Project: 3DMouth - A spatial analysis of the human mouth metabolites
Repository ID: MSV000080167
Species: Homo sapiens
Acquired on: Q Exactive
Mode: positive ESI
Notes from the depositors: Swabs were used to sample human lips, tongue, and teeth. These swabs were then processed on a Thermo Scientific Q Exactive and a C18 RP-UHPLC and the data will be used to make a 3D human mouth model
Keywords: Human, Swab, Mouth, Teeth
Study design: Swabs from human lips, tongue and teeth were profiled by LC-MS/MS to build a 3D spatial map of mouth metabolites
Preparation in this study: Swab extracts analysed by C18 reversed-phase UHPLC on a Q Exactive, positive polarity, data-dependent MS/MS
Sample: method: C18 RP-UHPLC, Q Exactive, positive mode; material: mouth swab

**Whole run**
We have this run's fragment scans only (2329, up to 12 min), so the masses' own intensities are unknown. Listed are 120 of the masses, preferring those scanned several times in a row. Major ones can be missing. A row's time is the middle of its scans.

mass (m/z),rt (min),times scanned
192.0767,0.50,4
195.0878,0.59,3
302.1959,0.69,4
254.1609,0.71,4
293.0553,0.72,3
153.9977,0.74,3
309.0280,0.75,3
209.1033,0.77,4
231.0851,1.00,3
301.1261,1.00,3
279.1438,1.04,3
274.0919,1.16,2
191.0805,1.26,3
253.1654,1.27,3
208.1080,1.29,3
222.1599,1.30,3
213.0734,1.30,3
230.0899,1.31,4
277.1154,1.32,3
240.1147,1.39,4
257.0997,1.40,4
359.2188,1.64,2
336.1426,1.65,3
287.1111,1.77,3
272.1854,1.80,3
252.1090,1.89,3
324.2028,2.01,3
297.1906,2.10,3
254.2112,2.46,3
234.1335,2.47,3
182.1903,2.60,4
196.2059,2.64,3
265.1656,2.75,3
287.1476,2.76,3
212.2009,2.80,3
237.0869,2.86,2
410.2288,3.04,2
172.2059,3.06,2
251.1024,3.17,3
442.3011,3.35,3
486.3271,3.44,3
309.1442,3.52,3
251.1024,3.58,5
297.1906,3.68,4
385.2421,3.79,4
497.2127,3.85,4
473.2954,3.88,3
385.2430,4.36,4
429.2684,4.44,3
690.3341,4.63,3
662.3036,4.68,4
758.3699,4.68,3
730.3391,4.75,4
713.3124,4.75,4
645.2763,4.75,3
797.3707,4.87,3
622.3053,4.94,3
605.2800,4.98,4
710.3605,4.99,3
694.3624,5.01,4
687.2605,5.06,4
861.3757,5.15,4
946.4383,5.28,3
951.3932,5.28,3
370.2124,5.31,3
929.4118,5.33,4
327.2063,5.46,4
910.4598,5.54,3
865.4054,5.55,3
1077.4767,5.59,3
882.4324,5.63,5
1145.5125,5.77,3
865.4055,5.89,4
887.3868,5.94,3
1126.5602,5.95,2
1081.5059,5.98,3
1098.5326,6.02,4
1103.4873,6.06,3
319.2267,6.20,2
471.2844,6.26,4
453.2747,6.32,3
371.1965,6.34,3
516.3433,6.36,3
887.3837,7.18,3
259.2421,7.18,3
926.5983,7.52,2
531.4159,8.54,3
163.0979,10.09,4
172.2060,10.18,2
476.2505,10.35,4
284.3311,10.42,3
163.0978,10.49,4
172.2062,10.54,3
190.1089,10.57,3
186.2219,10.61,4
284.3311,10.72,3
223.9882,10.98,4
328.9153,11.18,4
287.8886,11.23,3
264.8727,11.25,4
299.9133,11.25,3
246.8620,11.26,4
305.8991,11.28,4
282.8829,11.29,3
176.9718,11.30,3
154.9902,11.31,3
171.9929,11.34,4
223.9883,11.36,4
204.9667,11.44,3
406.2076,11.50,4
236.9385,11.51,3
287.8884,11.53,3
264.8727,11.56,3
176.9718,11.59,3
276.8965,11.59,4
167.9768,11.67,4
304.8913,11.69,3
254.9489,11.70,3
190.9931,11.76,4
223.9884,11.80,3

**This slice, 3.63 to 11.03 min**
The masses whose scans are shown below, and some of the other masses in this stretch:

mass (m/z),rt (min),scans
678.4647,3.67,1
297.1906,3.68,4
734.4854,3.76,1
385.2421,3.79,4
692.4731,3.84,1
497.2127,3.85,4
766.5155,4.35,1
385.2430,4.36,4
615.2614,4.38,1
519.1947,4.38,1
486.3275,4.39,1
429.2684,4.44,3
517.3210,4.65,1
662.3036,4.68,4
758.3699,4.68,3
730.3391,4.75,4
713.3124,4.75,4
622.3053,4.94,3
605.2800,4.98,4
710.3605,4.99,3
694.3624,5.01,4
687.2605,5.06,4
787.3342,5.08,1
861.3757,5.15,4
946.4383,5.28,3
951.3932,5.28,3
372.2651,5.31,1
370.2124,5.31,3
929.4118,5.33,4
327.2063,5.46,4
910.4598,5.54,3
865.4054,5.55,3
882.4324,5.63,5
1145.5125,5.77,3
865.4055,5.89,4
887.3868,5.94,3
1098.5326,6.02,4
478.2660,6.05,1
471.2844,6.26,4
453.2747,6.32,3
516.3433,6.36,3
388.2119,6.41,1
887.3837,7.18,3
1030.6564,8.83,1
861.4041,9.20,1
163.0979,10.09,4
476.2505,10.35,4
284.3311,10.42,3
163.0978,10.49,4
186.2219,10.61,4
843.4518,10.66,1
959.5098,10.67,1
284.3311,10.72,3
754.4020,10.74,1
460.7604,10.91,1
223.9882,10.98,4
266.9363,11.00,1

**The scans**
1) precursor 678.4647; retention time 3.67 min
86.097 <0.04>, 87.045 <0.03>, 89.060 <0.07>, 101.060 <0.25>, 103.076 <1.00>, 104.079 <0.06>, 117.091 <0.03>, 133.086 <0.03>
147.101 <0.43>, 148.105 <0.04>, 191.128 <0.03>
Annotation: Best ion formula, uncertain: C31H68NO14+. Confidence 0.58.
Candidates for C31H64O14 [M+NH4]+, with the chance of each:
- 13% CCCCOCCOCCOCCOCCOCCOCCOCCOCCOCCOCCOCCOCCOCCOC (in silico)
- 87% something else
Peak assignments:
- m/z 89.060 C4H9O2+
- m/z 101.060 C5H9O2+
- m/z 103.076 C5H11O2+
- m/z 147.101 C7H15O3+

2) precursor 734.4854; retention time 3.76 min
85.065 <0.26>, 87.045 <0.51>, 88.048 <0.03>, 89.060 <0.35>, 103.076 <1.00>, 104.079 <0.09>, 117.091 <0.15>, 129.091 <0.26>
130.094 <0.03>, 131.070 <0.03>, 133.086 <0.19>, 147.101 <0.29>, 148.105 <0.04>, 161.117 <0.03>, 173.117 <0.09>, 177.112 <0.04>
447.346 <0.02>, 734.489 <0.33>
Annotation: Best ion formula, uncertain: C34H72NO15+. The call may need more than this one scan. Confidence 0.70.
Candidates for C34H68O15 [M+NH4]+, with the chance of each:
- 39% CCCCCCCCOCCOCCOCCOCCOCCOCCOCCOCCOCCOCCOCCOCCOCC(=O)O
- 61% something else
Peak assignments:
- m/z 85.065 C5H9O+
- m/z 87.045 C4H7O2+
- m/z 89.060 C4H9O2+
- m/z 103.076 C5H11O2+
- m/z 117.091 C6H13O2+
- m/z 129.091 C7H13O2+
- m/z 133.086 C6H13O3+
- m/z 147.101 C7H15O3+
- m/z 173.117 C9H17O3+
- m/z 177.112 C8H17O4+
- m/z 734.489 precursor

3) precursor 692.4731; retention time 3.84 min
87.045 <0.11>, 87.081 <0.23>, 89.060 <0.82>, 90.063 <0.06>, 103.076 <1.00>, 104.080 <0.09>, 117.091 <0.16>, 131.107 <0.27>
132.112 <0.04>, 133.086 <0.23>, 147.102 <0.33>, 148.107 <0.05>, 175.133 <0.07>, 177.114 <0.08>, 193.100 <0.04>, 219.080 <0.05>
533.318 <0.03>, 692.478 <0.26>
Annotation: C32H70NO14+; most likely C32H66O14 as [M+NH4]+. No structure assigned. Confidence 0.77.
Peak assignments:
- m/z 87.045 C4H7O2+
- m/z 87.081 C5H11O+
- m/z 89.060 C4H9O2+
- m/z 103.076 C5H11O2+
- m/z 117.091 C6H13O2+
- m/z 131.107 C7H15O2+
- m/z 133.086 C6H13O3+
- m/z 147.102 C7H15O3+
- m/z 175.133 C9H19O3+
- m/z 177.114 C8H17O4+
- m/z 193.100 C15H13+
- m/z 219.080 C16H11O+
- m/z 692.478 precursor

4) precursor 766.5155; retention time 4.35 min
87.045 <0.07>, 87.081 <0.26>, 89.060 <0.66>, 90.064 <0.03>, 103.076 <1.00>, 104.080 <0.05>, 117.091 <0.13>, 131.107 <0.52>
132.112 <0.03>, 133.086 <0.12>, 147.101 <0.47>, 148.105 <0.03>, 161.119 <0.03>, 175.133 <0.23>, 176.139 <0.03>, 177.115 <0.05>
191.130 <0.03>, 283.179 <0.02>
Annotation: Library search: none. Formula: undetermined. Fragments with one fitting formula: 89.060 C4H9O2+, 87.045 C4H7O2+. Often a marker: 89.060 (polyethylene glycol unit); isomers are possible.

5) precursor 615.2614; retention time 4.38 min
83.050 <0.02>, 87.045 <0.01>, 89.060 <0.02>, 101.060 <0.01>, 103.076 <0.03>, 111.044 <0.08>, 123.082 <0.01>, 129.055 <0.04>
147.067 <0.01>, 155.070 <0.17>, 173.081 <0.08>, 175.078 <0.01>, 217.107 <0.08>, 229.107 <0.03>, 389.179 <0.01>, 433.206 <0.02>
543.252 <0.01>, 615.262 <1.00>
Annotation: C27H44NaO14+; most likely C27H44O14 as [M+Na]+. No structure assigned. Another ion of the same compound would help confirm this. Confidence 0.76.
Peak assignments:
- m/z 83.050 C5H7O+
- m/z 87.045 C4H7O2+
- m/z 89.060 C4H9O2+
- m/z 101.060 C5H9O2+
- m/z 103.076 C5H11O2+
- m/z 111.044 C6H7O2+
- m/z 123.082 C8H11O+
- m/z 129.055 C6H9O3+
- m/z 147.067 C6H11O4+
- m/z 175.078 C11H11O2+
- m/z 615.262 precursor

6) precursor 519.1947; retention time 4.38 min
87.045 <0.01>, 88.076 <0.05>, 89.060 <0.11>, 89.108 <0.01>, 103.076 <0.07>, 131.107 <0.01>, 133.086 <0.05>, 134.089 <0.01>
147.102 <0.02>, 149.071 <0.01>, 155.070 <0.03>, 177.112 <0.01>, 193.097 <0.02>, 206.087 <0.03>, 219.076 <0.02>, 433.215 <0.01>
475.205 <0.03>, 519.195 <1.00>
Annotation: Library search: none. Formula: undetermined. Precursor loses CO2 to 475.205. Fragments with one fitting formula: 89.108 C4H13N2+, 89.060 C4H9O2+, 88.076 C4H10NO+, 87.045 C4H7O2+. Often a marker: 89.060 (polyethylene glycol unit); isomers are possible.

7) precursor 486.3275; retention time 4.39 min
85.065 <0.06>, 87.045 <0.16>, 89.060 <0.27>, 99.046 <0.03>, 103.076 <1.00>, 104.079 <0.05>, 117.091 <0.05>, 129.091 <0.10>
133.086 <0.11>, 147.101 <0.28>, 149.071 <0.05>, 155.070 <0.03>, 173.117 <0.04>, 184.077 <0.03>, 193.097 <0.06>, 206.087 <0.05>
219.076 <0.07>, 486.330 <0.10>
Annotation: Tentatively C=CCOCCOCCOCCOCCOCCOCCOCCOCCOCCOC (C22H44O10, [M+NH4]+). Confidence 0.59.
Candidates for C22H44O10 [M+NH4]+, with the chance of each:
- 59% C=CCOCCOCCOCCOCCOCCOCCOCCOCCOCCOC
- 41% something else
Peak assignments:
- m/z 85.065 C5H9O+
- m/z 87.045 C4H7O2+
- m/z 89.060 C4H9O2+
- m/z 103.076 C5H11O2+
- m/z 117.091 C6H13O2+
- m/z 129.091 C7H13O2+
- m/z 133.086 C6H13O3+
- m/z 147.101 C7H15O3+
- m/z 173.117 C9H17O3+
- m/z 486.330 precursor

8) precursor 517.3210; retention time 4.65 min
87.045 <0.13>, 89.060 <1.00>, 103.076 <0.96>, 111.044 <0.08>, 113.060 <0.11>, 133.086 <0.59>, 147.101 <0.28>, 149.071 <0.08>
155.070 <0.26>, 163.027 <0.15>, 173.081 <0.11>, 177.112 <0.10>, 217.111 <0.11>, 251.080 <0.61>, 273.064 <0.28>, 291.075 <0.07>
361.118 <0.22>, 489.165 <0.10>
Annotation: C23H49O12+; most likely C23H48O12 as [M+H]+. No structure assigned. Confidence 0.90.
Peak assignments:
- m/z 87.045 C4H7O2+
- m/z 89.060 C4H9O2+
- m/z 103.076 C5H11O2+
- m/z 111.044 C6H7O2+
- m/z 113.060 C6H9O2+
- m/z 133.086 C6H13O3+
- m/z 147.101 C7H15O3+
- m/z 173.081 C8H13O4+
- m/z 177.112 C8H17O4+
- m/z 251.080 C9H15O8+

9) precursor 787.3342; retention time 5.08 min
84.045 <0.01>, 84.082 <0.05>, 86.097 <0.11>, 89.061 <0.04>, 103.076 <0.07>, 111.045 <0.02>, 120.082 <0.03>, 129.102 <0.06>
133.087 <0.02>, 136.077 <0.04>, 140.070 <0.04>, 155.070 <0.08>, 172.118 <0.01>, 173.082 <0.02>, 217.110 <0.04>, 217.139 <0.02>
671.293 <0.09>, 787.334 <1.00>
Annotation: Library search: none. Formula: undetermined. Fragments with one fitting formula: 89.061 C4H9O2+, 86.097 C5H12N+, 84.082 C5H10N+, 84.045 C4H6NO+. Often a marker: 89.061 (polyethylene glycol unit), 86.097 (leucine or isoleucine immonium), 84.082 (lysine or pipecolate immonium); isomers are possible.

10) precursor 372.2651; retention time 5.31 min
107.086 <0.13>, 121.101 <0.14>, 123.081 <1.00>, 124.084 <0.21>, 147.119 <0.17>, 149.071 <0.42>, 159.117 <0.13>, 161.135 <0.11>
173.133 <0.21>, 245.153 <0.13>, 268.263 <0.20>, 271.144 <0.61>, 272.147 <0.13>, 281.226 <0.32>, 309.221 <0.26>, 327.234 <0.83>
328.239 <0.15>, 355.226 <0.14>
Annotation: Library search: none. Candidate ion formulas, none certain: C22H34N3O2+ 0.18.

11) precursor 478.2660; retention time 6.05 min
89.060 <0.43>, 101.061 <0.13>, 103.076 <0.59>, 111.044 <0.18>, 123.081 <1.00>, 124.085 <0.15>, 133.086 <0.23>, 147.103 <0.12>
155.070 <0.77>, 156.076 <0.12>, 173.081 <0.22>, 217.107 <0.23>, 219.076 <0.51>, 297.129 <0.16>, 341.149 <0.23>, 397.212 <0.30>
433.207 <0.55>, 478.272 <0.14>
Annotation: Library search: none. Formula: undetermined. Precursor loses C2H7N to 433.207. Fragments with one fitting formula: 89.060 C4H9O2+. Often a marker: 89.060 (polyethylene glycol unit); isomers are possible.

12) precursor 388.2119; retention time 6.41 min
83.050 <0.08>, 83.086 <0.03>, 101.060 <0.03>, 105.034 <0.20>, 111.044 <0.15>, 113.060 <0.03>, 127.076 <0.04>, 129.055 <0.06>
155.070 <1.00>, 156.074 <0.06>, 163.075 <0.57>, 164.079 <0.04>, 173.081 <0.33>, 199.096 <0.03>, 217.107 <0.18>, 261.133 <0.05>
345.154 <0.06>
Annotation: Best ion formula, uncertain: C22H30NO5+. Confidence 0.75.
Peak assignments:
- m/z 83.050 C5H7O+
- m/z 105.034 C7H5O+
- m/z 111.044 C6H7O2+
- m/z 127.076 C7H11O2+
- m/z 129.055 C6H9O3+
- m/z 163.075 C10H11O2+
- m/z 173.081 C8H13O4+
- m/z 217.107 C10H17O5+ loss of C12H13N

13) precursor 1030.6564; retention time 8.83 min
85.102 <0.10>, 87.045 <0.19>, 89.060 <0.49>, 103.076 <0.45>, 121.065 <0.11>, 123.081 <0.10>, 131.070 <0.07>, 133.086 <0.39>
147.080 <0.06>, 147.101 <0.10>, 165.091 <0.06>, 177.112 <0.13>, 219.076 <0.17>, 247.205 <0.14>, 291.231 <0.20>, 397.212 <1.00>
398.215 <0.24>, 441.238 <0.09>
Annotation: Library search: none. Formula: undetermined. Fragments with one fitting formula: 89.060 C4H9O2+, 87.045 C4H7O2+, 85.102 C6H13+. Often a marker: 89.060 (polyethylene glycol unit); isomers are possible.

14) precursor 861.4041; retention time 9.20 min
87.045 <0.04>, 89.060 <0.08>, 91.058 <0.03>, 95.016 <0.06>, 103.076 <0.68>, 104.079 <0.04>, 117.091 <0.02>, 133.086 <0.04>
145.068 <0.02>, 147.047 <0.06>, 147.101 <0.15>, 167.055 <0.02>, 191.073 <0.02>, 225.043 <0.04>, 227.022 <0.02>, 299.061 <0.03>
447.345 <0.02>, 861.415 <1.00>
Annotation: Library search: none. Formula: undetermined. Fragments with one fitting formula: 89.060 C4H9O2+, 87.045 C4H7O2+.

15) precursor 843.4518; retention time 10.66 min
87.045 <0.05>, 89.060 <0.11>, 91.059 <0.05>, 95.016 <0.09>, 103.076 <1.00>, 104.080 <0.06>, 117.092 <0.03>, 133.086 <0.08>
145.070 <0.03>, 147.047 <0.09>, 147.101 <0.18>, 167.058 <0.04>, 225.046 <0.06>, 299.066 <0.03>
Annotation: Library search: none. Formula: undetermined. Fragments with one fitting formula: 89.060 C4H9O2+, 87.045 C4H7O2+.

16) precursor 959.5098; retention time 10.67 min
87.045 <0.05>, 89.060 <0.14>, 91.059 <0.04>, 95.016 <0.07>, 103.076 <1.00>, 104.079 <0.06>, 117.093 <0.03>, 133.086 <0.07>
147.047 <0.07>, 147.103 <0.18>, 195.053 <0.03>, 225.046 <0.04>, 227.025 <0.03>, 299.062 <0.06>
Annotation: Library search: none. Formula: undetermined. Fragments with one fitting formula: 89.060 C4H9O2+, 87.045 C4H7O2+.

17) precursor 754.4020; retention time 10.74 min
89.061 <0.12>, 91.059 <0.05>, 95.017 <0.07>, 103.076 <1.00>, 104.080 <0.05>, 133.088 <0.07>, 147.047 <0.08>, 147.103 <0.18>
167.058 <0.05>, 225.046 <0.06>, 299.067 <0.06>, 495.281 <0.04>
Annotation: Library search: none. Candidate ion formulas, none certain: C35H64NO14S+ 0.11. Fragments with one fitting formula: 89.061 C4H9O2+.

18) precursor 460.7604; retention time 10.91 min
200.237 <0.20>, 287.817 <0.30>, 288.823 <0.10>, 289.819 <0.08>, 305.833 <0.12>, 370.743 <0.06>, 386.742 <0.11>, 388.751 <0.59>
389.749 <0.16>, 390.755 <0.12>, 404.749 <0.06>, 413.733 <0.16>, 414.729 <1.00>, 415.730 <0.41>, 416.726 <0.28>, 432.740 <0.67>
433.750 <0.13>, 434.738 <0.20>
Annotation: Likely inorganic or metal-containing ion. Confidence 0.80.

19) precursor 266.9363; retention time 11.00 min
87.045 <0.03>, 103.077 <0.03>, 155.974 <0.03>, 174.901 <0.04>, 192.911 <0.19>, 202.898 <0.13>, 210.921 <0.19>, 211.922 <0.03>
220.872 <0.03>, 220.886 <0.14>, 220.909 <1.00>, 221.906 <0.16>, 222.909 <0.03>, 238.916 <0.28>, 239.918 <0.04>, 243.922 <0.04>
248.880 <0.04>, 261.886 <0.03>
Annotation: Likely inorganic or metal-containing ion. Confidence 0.80.

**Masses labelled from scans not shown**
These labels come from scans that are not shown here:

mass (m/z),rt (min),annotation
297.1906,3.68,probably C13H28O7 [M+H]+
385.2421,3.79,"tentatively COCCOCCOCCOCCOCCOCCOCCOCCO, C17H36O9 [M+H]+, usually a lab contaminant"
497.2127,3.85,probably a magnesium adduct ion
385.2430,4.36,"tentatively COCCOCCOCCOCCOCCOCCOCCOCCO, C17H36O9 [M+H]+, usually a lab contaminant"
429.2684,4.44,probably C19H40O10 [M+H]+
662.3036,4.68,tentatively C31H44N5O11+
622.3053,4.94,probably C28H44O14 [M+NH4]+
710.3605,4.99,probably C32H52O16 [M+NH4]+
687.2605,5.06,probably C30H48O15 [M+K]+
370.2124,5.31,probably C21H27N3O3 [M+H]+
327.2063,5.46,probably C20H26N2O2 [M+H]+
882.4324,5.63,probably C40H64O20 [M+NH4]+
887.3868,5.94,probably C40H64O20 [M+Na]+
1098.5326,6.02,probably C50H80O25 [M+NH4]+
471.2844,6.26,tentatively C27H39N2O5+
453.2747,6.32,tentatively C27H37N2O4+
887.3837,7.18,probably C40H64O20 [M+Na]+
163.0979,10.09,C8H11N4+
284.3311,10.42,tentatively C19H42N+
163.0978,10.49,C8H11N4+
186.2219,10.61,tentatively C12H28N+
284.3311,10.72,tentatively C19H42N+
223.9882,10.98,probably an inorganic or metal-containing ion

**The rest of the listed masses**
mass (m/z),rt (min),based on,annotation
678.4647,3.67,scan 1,tentatively C31H68NO14+
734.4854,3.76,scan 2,"tentatively C34H72NO15+, in a PEG-type series, so probably a contaminant"
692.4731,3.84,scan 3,probably C32H66O14 [M+NH4]+
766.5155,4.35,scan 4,unassigned
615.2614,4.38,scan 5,probably C27H44O14 [M+Na]+
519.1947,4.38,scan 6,unassigned
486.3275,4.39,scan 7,"tentatively C=CCOCCOCCOCCOCCOCCOCCOCCOCCOCCOC, C22H44O10 [M+NH4]+, usually a lab contaminant"
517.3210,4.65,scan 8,probably C23H48O12 [M+H]+
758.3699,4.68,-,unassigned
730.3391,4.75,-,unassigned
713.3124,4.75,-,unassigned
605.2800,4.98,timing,probably [M+H]+ of the molecule that gives 622.3053 (C28H44O14)
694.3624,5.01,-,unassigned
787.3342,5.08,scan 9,unassigned
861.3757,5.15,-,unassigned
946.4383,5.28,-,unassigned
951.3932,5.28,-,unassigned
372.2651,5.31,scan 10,unassigned
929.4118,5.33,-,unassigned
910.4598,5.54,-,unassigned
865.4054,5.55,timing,probably [M+H]+ of the molecule that gives 882.4324 (C40H64O20)
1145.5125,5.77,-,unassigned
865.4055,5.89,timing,probably [M+H]+ of the molecule that gives 887.3868 (C40H64O20)
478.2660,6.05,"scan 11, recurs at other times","unassigned (perhaps background, or a peak's tail)"
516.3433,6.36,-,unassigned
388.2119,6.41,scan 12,tentatively C22H30NO5+
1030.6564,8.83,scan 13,unassigned
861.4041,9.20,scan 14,unassigned
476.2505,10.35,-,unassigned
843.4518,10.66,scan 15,unassigned
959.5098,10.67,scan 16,unassigned
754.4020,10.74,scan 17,unassigned
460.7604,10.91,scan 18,probably an inorganic or metal-containing ion
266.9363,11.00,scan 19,probably an inorganic or metal-containing ion

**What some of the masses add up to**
- At 4.94 min, 2 masses probably come from one molecule, C28H44O14: 622.3053 [M+NH4]+ and 605.2800 [M+H]+.
- At 5.63 min, 2 masses probably come from one molecule, C40H64O20: 882.4324 [M+NH4]+ and 865.4054 [M+H]+.
- At 5.94 min, 2 masses probably come from one molecule, C40H64O20: 887.3868 [M+Na]+ and 865.4055 [M+H]+.